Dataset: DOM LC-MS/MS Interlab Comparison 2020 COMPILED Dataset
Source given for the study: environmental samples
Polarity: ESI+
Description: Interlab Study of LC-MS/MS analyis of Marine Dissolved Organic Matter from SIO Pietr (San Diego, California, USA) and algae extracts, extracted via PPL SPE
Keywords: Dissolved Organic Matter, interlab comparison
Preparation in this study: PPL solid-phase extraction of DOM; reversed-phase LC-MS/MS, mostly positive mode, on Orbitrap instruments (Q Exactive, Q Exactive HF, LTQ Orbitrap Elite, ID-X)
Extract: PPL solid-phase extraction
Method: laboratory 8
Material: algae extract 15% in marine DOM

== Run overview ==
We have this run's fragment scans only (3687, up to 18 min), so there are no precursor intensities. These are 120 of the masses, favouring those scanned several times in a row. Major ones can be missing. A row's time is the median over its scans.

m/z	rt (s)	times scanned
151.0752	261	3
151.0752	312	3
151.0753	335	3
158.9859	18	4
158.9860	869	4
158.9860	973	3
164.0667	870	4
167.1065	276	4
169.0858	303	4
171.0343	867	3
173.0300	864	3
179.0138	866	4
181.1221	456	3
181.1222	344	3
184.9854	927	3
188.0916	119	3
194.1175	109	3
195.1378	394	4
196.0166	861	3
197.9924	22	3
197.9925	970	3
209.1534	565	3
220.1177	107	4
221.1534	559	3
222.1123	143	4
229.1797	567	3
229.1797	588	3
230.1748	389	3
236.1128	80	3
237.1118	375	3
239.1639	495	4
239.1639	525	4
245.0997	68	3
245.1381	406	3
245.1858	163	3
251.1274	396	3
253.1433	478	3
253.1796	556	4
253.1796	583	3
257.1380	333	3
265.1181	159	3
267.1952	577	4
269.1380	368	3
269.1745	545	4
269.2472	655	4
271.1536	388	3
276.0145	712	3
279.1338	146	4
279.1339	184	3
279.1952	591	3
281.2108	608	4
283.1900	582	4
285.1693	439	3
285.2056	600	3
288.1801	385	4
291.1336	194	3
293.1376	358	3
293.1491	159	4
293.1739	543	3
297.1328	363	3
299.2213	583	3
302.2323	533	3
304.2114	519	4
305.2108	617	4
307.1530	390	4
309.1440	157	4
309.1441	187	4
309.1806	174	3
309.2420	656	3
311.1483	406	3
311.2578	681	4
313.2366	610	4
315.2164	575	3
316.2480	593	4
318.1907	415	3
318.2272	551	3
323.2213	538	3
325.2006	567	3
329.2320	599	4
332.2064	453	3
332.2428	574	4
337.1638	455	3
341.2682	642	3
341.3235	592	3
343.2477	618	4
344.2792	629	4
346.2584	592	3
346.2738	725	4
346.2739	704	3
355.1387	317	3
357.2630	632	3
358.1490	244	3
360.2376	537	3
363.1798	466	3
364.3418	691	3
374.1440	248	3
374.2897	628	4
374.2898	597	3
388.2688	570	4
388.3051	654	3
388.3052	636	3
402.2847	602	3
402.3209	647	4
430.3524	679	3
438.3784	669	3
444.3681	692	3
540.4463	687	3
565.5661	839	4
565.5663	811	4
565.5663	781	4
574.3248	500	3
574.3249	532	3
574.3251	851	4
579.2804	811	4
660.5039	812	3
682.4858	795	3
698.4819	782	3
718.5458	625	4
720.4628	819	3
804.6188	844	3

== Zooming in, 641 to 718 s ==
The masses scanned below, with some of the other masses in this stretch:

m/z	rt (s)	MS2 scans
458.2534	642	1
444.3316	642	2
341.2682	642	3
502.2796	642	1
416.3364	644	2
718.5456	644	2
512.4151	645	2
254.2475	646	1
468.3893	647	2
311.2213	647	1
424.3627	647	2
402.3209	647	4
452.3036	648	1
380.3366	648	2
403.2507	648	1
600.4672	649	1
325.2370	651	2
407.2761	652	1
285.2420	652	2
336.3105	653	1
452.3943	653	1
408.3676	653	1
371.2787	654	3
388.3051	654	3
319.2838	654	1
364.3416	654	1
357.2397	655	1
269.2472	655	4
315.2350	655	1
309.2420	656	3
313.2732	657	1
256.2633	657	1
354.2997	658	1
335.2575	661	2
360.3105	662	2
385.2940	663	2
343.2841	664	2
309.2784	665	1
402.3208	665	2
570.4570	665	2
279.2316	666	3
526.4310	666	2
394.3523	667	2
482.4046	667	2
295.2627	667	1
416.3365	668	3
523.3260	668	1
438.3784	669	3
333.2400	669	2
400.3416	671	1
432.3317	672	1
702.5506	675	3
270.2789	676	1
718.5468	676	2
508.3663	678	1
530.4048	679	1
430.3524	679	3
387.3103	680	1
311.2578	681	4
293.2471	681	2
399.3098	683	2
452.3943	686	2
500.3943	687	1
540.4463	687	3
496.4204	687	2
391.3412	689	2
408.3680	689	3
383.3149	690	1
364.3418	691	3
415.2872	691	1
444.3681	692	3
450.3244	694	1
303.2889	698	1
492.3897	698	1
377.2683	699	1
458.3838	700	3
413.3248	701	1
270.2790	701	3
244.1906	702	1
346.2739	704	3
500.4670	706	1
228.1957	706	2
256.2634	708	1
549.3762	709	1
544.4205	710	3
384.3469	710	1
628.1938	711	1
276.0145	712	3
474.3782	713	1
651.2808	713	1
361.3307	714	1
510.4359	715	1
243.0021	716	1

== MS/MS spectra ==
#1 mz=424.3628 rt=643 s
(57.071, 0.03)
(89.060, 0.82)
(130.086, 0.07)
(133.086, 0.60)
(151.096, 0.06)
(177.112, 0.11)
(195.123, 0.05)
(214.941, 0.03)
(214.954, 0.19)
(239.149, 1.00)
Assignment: Likely Laureth-5, CCCCCCCCCCCCOCCOCCOCCOCCOCCO or a close isomer (C22H46O6, [M+NH4]+).
Chance of each structure for C22H46O6 [M+NH4]+:
- Laureth-5, CCCCCCCCCCCCOCCOCCOCCOCCOCCO: 0.48
- CCCCCCCCCCC(C)OCCOCCOCCOCCOCCO: 0.17
- CCCCCCCCCC(CC)OCCOCCOCCOCCOCCO: 0.09
- CCCCCCCC(CCCC)OCCOCCOCCOCCOCCO: 0.04
- none of these: 0.22
Peak assignments:
- 151.096 C6H15O4+
- 195.123 C8H19O5+
- 239.149 C10H23O6+ loss of C12H27N

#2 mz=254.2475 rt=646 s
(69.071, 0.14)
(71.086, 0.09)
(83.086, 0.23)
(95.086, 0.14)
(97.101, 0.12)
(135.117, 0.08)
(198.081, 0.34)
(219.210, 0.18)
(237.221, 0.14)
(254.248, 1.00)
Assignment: Ion formula C16H32NO+; adduct and structure open.
Peak assignments:
- 69.071 C5H9+ loss of C11H23NO
- 71.086 C5H11+ loss of C11H21NO
- 83.086 C6H11+ loss of C10H21NO
- 95.086 C7H11+ loss of C9H21NO
- 97.101 C7H13+ loss of C9H19NO
- 135.117 C10H15+
- 219.210 C16H27+ loss of H2O + NH3
- 237.221 C16H29O+ loss of NH3
- 254.248 precursor

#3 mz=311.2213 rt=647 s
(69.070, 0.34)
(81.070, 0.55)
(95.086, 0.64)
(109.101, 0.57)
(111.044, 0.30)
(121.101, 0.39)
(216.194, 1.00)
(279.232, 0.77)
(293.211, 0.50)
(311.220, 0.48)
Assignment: Ion formula C18H31O4+; adduct and structure open.
Peak assignments:
- 69.070 C5H9+
- 81.070 C6H9+
- 95.086 C7H11+
- 109.101 C8H13+
- 111.044 C6H7O2+
- 121.101 C9H13+ loss of C9H18O4
- 293.211 C18H29O3+ loss of H2O
- 311.220 precursor

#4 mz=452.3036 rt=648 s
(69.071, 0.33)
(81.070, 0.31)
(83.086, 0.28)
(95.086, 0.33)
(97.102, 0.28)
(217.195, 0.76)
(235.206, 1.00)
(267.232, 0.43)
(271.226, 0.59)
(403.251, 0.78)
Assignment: C22H46NO6S+; most likely C22H42O6S as [M+NH4]+. No structure assigned.
Peak assignments:
- 69.071 C5H9+
- 81.070 C6H9+
- 83.086 C6H11+
- 95.086 C7H11+
- 97.102 C7H13+
- 217.195 C16H25+
- 235.206 C16H27O+
- 267.232 C17H31O2+
- 271.226 C16H31O3+ loss of C6H15NO3S

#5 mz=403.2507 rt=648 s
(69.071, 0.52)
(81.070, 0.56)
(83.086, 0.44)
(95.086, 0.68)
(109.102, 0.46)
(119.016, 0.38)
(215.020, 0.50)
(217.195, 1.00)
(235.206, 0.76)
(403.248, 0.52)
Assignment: By mass alone: 109.102 C8H13+, 95.086 C7H11+, 83.086 C6H11+, 81.070 C6H9+. Candidate ion formulas, none certain: C21H39O5S+, score 0.23; C24H36ClN2O+, score 0.10. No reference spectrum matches.

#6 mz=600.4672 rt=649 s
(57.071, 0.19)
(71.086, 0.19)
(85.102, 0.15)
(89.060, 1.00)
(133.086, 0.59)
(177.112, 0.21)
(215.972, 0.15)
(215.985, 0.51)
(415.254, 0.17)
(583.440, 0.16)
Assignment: Likely Polidocanol, CCCCCCCCCCCCOCCOCCOCCOCCOCCOCCOCCOCCOCCO or a close isomer (C30H62O10, [M+NH4]+).
Peak assignments:
- 57.071 C4H9+
- 71.086 C5H11+
- 85.102 C6H13+
- 89.060 C4H9O2+
- 133.086 C6H13O3+
- 177.112 C8H17O4+
- 415.254 C18H39O10+ loss of C12H27N

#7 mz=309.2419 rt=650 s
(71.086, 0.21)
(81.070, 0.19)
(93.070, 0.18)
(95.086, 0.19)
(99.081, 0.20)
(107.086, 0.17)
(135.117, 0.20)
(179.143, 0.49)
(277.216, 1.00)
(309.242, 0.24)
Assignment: A weak lead: FA 18:3;O methyl ester, C19H32O3, [M+H]+.
Peak assignments:
- 71.086 C5H11+
- 81.070 C6H9+
- 93.070 C7H9+
- 95.086 C7H11+
- 99.081 C6H11O+
- 107.086 C8H11+
- 135.117 C10H15+ loss of C9H18O3
- 179.143 C12H19O+ loss of C7H14O2
- 277.216 C18H29O2+ loss of CH4O
- 309.242 precursor

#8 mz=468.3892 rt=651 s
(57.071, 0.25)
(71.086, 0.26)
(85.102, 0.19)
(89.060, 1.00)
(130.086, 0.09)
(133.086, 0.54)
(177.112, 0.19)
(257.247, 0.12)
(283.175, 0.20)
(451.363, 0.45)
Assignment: Tentatively Hexaethylene glycol monododecyl ether, CCCCCCCCCCCCOCCOCCOCCOCCOCCOCCO or a related isomer (C24H50O7, [M+NH4]+).
Peak assignments:
- 57.071 C4H9+
- 71.086 C5H11+
- 85.102 C6H13+
- 257.247 C16H33O2+
- 283.175 C12H27O7+ loss of C12H27N
- 451.363 C24H51O7+ loss of NH3

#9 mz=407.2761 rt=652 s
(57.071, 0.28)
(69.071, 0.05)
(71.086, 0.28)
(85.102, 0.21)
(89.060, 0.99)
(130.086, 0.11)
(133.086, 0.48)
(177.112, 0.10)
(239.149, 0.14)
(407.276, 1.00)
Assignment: C22H40NaO5+; most likely C22H40O5 as [M+Na]+. No structure assigned. Another ion of the same compound would help confirm this.
Peak assignments:
- 57.071 C4H9+
- 69.071 C5H9+
- 71.086 C5H11+
- 85.102 C6H13+
- 407.276 precursor

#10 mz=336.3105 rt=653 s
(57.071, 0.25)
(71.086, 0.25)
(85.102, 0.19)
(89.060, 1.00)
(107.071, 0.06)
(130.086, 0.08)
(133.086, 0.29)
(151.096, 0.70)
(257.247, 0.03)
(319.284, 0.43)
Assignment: Likely Triethylene Glycol Monododecyl Ether, CCCCCCCCCCCCOCCOCCOCCO or a close isomer (C18H38O4, [M+NH4]+).
Peak assignments:
- 57.071 C4H9+
- 71.086 C5H11+
- 85.102 C6H13+
- 107.071 C4H11O3+
- 151.096 C6H15O4+ loss of C12H27N
- 319.284 C18H39O4+ loss of NH3

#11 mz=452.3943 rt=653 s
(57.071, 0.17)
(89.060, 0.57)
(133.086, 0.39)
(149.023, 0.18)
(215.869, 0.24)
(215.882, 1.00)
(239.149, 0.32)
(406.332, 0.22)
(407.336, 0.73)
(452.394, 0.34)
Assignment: Ion formula C24H54NO6+; adduct and structure open. This scan alone may not settle the call.

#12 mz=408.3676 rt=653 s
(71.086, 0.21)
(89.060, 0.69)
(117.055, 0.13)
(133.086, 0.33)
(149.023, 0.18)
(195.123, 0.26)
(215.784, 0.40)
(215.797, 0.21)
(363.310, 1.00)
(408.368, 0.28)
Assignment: Tentatively 2-[2-[2-(2-tetradecoxyethoxy)ethoxy]ethoxy]ethanol, CCCCCCCCCCCCCCOCCOCCOCCOCCO or a related isomer (C22H46O5, [M+NH4]+).
Peak assignments:
- 71.086 C5H11+
- 117.055 C5H9O3+
- 195.123 C8H19O5+
- 363.310 C20H43O5+ loss of C2H7N
- 408.368 precursor

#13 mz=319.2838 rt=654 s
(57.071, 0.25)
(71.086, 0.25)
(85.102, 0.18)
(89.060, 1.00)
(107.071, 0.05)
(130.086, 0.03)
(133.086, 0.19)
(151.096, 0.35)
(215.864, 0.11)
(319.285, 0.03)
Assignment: Elutes with scan 10, and together they fit one molecule, C18H38O4, as [M+NH4]+ there and [M+H]+ here. Triethylene Glycol Monododecyl Ether, C18H38O4, [M+H]+, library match (level 2). SMILES CCCCCCCCCCCCOCCOCCOCCO Chain, branch and double-bond positions are not determined.
Peak assignments:
- 57.071 C4H9+
- 71.086 C5H11+
- 85.102 C6H13+
- 107.071 C4H11O3+
- 151.096 C6H15O4+ loss of C12H24
- 319.285 precursor

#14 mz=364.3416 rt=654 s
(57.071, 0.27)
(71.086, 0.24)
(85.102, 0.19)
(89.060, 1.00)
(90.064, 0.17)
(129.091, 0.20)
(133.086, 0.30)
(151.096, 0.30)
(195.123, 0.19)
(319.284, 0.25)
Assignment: Tentatively 2-[2-(2-tetradecoxyethoxy)ethoxy]ethanol, CCCCCCCCCCCCCCOCCOCCOCCO or a related isomer (C20H42O4, [M+NH4]+). Class: Organooxygen compounds.
Chance of each structure for C20H42O4 [M+NH4]+:
- 2-[2-(2-tetradecoxyethoxy)ethoxy]ethanol, CCCCCCCCCCCCCCOCCOCCOCCO: 0.38
- none of these: 0.62
Peak assignments:
- 57.071 C4H9+
- 71.086 C5H11+
- 85.102 C6H13+
- 129.091 C7H13O2+
- 151.096 C6H15O4+

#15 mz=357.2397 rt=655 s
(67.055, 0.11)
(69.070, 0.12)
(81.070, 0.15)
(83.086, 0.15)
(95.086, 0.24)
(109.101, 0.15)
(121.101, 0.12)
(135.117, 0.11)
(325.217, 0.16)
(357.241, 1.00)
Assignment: Appears at about the same time as scan 10, and the two masses fit one molecule, C18H38O4, as [M+NH4]+ there and [M+K]+ here. From this scan alone: C21H34NaO3+; most likely C21H34O3 as [M+Na]+. No structure assigned.
Peak assignments:
- 67.055 C5H7+
- 69.070 C5H9+
- 81.070 C6H9+
- 83.086 C6H11+
- 95.086 C7H11+
- 109.101 C8H13+
- 121.101 C9H13+
- 135.117 C10H15+
- 357.241 precursor

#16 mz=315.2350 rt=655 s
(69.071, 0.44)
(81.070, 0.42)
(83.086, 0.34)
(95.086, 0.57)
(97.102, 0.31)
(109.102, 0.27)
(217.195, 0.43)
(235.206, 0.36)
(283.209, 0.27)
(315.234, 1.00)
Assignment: Losses from the precursor: CH4O to 283.209. By mass alone: 109.102 C8H13+, 97.102 C7H13+, 95.086 C7H11+, 83.086 C6H11+, 81.070 C6H9+. No formula scored well. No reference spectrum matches.

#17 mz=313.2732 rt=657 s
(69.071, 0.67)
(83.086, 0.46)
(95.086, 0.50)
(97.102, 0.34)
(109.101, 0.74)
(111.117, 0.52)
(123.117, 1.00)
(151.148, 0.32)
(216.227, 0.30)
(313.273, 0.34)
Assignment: C19H37O3+; most likely C19H36O3 as [M+H]+. No structure assigned.
Peak assignments:
- 69.071 C5H9+
- 83.086 C6H11+
- 95.086 C7H11+
- 97.102 C7H13+
- 109.101 C8H13+
- 111.117 C8H15+
- 123.117 C9H15+ loss of C10H22O3
- 151.148 C11H19+ loss of C8H18O3
- 313.273 precursor

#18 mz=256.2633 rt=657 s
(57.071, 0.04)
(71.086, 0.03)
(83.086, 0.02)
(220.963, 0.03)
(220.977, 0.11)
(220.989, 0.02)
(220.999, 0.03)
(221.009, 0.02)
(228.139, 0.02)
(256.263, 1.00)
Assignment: Best ion formula, uncertain: C16H34NO+.

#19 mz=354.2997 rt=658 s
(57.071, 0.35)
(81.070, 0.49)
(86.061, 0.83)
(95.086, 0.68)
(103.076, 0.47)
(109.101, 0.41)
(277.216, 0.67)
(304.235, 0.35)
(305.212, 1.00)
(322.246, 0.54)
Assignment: C21H40NO3+; most likely C21H39NO3 as [M+H]+. No structure assigned.
Peak assignments:
- 57.071 C4H9+
- 81.070 C6H9+
- 86.061 C4H8NO+
- 95.086 C7H11+
- 103.076 C5H11O2+
- 109.101 C8H13+
- 277.216 C18H29O2+

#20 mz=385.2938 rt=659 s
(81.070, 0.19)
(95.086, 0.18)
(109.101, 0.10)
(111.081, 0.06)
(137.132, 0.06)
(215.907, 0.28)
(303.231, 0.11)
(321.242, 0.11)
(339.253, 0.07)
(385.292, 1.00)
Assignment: Losses from the precursor: C2H6O to 339.253. By mass alone: 137.132 C10H17+, 111.081 C7H11O+, 109.101 C8H13+, 95.086 C7H11+, 81.070 C6H9+. No formula scored well. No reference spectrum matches.

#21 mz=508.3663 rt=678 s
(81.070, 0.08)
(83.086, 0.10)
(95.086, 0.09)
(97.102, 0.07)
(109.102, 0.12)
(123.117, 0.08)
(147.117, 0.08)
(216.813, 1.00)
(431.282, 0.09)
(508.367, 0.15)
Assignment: By mass alone: 147.117 C11H15+, 123.117 C9H15+, 109.102 C8H13+, 95.086 C7H11+, 83.086 C6H11+, 81.070 C6H9+. No formula scored well. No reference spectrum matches.

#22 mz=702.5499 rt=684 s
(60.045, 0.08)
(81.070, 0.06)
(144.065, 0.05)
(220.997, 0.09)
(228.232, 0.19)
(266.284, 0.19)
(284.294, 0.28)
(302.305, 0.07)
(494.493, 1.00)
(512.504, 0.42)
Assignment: C39H76NO9+; most likely C39H75NO9 as [M+H]+. No structure assigned.
Peak assignments:
- 60.045 C2H6NO+
- 81.070 C6H9+
- 144.065 C6H10NO3+
- 228.232 C14H30NO+
- 266.284 C18H36N+
- 284.294 C18H38NO+
- 494.493 C32H64NO2+
- 512.504 C32H66NO3+ loss of C7H10O6

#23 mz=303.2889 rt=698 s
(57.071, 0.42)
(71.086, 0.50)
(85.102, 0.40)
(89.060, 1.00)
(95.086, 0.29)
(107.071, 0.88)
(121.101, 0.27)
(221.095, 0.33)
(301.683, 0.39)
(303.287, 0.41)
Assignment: Tentatively 2-(2-tetradecoxyethoxy)ethanol, CCCCCCCCCCCCCCOCCOCCO or a related isomer (C18H38O3, [M+H]+).
Peak assignments:
- 57.071 C4H9+
- 71.086 C5H11+
- 85.102 C6H13+
- 95.086 C7H11+
- 107.071 C4H11O3+ loss of C14H28
- 121.101 C9H13+
- 303.287 precursor

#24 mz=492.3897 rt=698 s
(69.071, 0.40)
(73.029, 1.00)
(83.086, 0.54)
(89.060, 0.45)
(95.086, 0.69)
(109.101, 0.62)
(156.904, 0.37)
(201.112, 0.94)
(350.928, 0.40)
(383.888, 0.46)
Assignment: Best ion formula, uncertain: C26H54NO7+. Another ion of the same compound would help confirm this.
Peak assignments:
- 69.071 C5H9+
- 73.029 C3H5O2+
- 83.086 C6H11+
- 95.086 C7H11+
- 109.101 C8H13+
- 201.112 C10H17O4+

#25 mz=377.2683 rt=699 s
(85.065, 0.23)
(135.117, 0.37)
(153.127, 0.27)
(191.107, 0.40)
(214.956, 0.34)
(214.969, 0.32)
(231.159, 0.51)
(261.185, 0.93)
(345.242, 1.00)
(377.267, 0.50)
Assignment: Losses from the precursor: CH4O to 345.242. Candidate ion formulas, none certain: C23H37O4+, score 0.74. If C23H37O4+: assigned product ions: 345.242 C22H33O3+, 261.185 C17H25O2+, 231.159 C12H23O4+, 191.107 C12H15O2+, 153.127 C10H17O+, 135.117 C10H15+, 85.065 C5H9O+. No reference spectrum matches.

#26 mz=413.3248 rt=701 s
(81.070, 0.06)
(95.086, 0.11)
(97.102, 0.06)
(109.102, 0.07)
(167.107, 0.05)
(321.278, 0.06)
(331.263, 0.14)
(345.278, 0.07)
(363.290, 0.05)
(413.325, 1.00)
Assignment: By mass alone: 109.102 C8H13+, 97.102 C7H13+, 95.086 C7H11+, 81.070 C6H9+. No formula scored well. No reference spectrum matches.

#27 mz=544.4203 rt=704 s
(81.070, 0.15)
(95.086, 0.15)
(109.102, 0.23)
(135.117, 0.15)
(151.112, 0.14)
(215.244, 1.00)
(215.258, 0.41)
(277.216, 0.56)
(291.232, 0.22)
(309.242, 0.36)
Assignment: C30H58NO7+; most likely C30H54O7 as [M+NH4]+. No structure assigned. Class: Glycerolipids. This scan alone may not settle the call.
Peak assignments:
- 81.070 C6H9+
- 95.086 C7H11+
- 109.102 C8H13+
- 135.117 C10H15+
- 151.112 C10H15O+
- 277.216 C18H29O2+
- 291.232 C19H31O2+
- 309.242 C19H33O3+

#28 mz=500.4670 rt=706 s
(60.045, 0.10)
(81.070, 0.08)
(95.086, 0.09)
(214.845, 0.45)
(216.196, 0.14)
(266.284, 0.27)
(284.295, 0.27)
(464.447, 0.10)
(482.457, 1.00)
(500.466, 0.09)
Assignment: A weak lead: Cer 30:0;O3, C30H61NO4, [M+H]+.
Peak assignments:
- 60.045 C2H6NO+
- 81.070 C6H9+
- 95.086 C7H11+
- 216.196 C12H26NO2+
- 266.284 C18H36N+
- 284.295 C18H38NO+
- 464.447 C30H58NO2+ loss of 2 H2O
- 482.457 C30H60NO3+ loss of H2O
- 500.466 precursor

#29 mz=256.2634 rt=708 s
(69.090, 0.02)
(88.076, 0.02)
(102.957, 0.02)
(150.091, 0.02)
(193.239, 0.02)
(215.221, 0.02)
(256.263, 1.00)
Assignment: Best ion formula, uncertain: C16H34NO+. This scan alone may not settle the call.

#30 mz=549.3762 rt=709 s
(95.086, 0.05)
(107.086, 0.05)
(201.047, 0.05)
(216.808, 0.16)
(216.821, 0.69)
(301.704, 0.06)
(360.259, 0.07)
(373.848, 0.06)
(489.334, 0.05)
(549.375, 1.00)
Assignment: Comes out with scan 27, and the two masses fit one molecule, C30H54O7, as [M+NH4]+ there and [M+Na]+ here. So this ion is probably C30H54NaO7+.

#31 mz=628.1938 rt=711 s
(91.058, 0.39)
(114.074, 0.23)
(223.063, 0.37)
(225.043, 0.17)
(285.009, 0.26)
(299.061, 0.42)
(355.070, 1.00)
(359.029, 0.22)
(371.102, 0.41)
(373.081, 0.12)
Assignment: Likely siloxane background ion.

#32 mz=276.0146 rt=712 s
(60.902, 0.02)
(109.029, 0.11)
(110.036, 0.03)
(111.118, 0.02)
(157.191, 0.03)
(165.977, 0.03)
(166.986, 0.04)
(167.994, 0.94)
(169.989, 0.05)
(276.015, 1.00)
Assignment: Best ion formula, uncertain: C13H10NO2S2+.
Chance of each structure for C13H9NO2S2 [M+H]+:
- 2-(1,3-benzothiazol-2-ylsulfanyl)benzene-1,4-diol, Oc1ccc(O)c(Sc2nc3ccccc3s2)c1: 0.25
- none of these: 0.75
Peak assignments:
- 109.029 C6H5O2+ loss of C7H5NS2
- 167.994 C7H6NS2+ loss of C6H4O2
- 276.015 precursor

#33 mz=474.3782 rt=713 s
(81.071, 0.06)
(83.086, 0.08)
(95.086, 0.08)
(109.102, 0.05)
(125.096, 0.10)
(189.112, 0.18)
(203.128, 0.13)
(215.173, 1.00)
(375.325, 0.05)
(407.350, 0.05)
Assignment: Best ion formula, uncertain: C26H52NO6+. This scan alone may not settle the call. Much of the strong signal is not assigned to this ion.

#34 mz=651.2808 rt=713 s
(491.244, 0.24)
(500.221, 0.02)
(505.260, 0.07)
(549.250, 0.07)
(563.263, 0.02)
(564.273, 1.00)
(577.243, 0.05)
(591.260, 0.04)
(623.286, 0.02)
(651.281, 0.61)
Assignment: Candidate ion formulas, none certain: C36H43O11+, score 0.18; C37H39N4O7+, score 0.09. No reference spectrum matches.

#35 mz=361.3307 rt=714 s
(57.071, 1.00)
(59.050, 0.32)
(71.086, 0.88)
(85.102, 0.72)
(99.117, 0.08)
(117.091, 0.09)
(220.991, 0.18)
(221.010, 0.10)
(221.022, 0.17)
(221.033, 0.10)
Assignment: Tentatively 1-[1-(1-dodecoxypropan-2-yloxy)propan-2-yloxy]propan-2-ol, CCCCCCCCCCCCOCC(C)OCC(C)OCC(C)O or a related isomer (C21H44O4, [M+H]+).
Peak assignments:
- 57.071 C4H9+
- 59.050 C3H7O+
- 71.086 C5H11+
- 85.102 C6H13+
- 99.117 C7H15+
- 117.091 C6H13O2+

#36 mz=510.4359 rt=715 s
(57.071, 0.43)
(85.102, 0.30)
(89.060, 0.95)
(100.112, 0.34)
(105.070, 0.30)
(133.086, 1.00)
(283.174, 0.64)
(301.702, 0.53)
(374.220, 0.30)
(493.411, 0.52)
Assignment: Best ion formula, uncertain: C27H60NO7+.
Peak assignments:
- 57.071 C4H9+
- 85.102 C6H13+
- 105.070 C8H9+
- 493.411 C27H57O7+ loss of NH3

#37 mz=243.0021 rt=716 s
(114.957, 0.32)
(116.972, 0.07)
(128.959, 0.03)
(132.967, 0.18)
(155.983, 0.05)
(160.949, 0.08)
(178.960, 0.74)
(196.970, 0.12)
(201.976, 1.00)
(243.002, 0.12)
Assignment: Likely inorganic or metal-containing ion.

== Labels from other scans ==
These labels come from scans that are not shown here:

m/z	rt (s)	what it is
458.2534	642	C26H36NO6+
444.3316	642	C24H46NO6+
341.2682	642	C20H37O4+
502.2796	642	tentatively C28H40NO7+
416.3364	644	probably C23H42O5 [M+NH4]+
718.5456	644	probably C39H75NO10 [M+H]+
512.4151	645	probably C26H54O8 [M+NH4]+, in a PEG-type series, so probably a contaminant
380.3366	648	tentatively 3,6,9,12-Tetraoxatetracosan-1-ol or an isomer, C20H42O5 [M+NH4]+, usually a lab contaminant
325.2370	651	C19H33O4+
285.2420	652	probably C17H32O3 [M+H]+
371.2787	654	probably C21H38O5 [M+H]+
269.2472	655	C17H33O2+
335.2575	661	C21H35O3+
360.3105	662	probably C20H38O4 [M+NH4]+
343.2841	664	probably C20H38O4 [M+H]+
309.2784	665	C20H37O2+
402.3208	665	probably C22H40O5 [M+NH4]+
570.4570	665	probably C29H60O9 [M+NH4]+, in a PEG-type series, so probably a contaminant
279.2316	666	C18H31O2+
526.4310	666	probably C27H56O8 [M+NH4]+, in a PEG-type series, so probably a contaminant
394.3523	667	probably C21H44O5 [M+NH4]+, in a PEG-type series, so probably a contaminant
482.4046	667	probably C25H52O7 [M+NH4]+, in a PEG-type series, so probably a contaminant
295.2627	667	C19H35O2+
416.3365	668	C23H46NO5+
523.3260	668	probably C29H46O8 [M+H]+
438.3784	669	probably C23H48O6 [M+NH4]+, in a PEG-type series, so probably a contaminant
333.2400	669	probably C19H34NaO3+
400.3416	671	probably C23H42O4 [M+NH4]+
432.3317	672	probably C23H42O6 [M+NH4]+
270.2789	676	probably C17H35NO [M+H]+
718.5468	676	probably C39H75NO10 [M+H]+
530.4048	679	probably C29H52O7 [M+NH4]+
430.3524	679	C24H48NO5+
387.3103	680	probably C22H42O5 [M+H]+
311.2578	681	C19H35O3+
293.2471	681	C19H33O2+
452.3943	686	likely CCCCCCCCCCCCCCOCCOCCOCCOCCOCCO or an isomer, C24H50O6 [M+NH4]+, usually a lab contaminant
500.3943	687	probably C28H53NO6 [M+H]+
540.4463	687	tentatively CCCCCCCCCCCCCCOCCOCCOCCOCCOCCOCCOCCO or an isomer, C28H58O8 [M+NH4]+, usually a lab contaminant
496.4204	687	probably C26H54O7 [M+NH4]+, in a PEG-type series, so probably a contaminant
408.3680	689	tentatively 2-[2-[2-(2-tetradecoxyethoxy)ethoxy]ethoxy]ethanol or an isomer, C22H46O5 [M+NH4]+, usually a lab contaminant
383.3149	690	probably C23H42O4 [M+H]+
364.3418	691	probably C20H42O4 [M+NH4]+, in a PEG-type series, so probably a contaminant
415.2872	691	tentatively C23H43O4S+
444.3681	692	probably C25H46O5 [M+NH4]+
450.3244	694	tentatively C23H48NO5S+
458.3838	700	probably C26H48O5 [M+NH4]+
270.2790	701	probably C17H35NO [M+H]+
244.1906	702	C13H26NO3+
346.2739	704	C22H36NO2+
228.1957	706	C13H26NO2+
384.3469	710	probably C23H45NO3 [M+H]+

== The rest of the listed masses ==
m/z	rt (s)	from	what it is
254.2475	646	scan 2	C16H32NO+
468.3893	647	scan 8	tentatively Hexaethylene glycol monododecyl ether or an isomer, C24H50O7 [M+NH4]+, usually a lab contaminant
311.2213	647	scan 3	C18H31O4+
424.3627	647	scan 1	likely Laureth-5 or an isomer, C22H46O6 [M+NH4]+, usually a lab contaminant
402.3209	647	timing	probably [M+NH4]+ of the molecule that gives 407.2761 (C22H40O5)
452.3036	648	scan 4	probably C22H42O6S [M+NH4]+
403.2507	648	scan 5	unassigned
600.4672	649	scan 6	likely Polidocanol or an isomer, C30H62O10 [M+NH4]+, usually a lab contaminant
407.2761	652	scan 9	probably C22H40O5 [M+Na]+
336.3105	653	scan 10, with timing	probably [M+NH4]+ of the molecule that gives 319.2838 (putatively Triethylene Glycol Monododecyl Ether or an isomer), usually a lab contaminant
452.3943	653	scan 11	probably C24H54NO6+, in a PEG-type series, so probably a contaminant
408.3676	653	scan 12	tentatively 2-[2-[2-(2-tetradecoxyethoxy)ethoxy]ethoxy]ethanol or an isomer, C22H46O5 [M+NH4]+, usually a lab contaminant
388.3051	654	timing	probably [M+NH4]+ of the molecule that gives 371.2787 (C21H38O5)
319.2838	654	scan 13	putatively Triethylene Glycol Monododecyl Ether or an isomer, C18H38O4 [M+H]+, usually a lab contaminant
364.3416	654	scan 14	tentatively 2-[2-(2-tetradecoxyethoxy)ethoxy]ethanol or an isomer, C20H42O4 [M+NH4]+, usually a lab contaminant
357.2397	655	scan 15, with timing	probably C21H34O3 [M+Na]+, though it may just be [M+K]+ of the molecule that gives 319.2838 (putatively Triethylene Glycol Monododecyl Ether or an isomer), usually a lab contaminant
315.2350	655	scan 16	unassigned
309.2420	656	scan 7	tentatively FA 18:3;O methyl ester, C19H32O3 [M+H]+
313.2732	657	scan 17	probably C19H36O3 [M+H]+
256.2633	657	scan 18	tentatively C16H34NO+
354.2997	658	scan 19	probably C21H39NO3 [M+H]+
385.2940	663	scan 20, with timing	probably [M+H]+ of the molecule that gives 402.3208 (C22H40O5)
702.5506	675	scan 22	probably C39H75NO9 [M+H]+
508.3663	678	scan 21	unassigned
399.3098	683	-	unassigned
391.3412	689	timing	probably [M+H]+ of the molecule that gives 408.3680 (C22H46O5), usually a lab contaminant
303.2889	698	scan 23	tentatively 2-(2-tetradecoxyethoxy)ethanol or an isomer, C18H38O3 [M+H]+, usually a lab contaminant
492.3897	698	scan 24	tentatively C26H54NO7+
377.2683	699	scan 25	unassigned
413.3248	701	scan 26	unassigned
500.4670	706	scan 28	tentatively Cer 30:0;O3, C30H61NO4 [M+H]+
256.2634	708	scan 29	tentatively C16H34NO+
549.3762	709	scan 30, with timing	probably [M+Na]+ of the molecule that gives 544.4205 (C30H54O7)
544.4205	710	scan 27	probably C30H54O7 [M+NH4]+
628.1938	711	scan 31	probably a siloxane background ion
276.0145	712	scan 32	tentatively C13H10NO2S2+
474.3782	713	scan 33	tentatively C26H52NO6+ (the spectrum may be mixed)
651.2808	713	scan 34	unassigned
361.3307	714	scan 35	tentatively 1-[1-(1-dodecoxypropan-2-yloxy)propan-2-yloxy]propan-2-ol or an isomer, C21H44O4 [M+H]+, usually a lab contaminant
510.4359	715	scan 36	tentatively C27H60NO7+
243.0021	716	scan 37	probably an inorganic or metal-containing ion

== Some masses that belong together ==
- At 652 s, 2 masses probably come from one molecule, C22H40O5: 407.2761 [M+Na]+ and 402.3209 [M+NH4]+.
- At 654 s, 2 masses probably come from one molecule, C21H38O5: 371.2787 [M+H]+ and 388.3051 [M+NH4]+.
- At 654 s, 2 masses probably come from one molecule, putatively Triethylene Glycol Monododecyl Ether or an isomer (C18H38O4), usually a lab contaminant: 319.2838 [M+H]+ and 336.3105 [M+NH4]+.
- At 665 s, 2 masses probably come from one molecule, C22H40O5: 402.3208 [M+NH4]+ and 385.2940 [M+H]+.
- At 689 s, 2 masses probably come from one molecule, tentatively 2-[2-[2-(2-tetradecoxyethoxy)ethoxy]ethoxy]ethanol or an isomer (C22H46O5), usually a lab contaminant: 408.3680 [M+NH4]+ and 391.3412 [M+H]+.
- At 710 s, 2 masses probably come from one molecule, C30H54O7: 544.4205 [M+NH4]+ and 549.3762 [M+Na]+.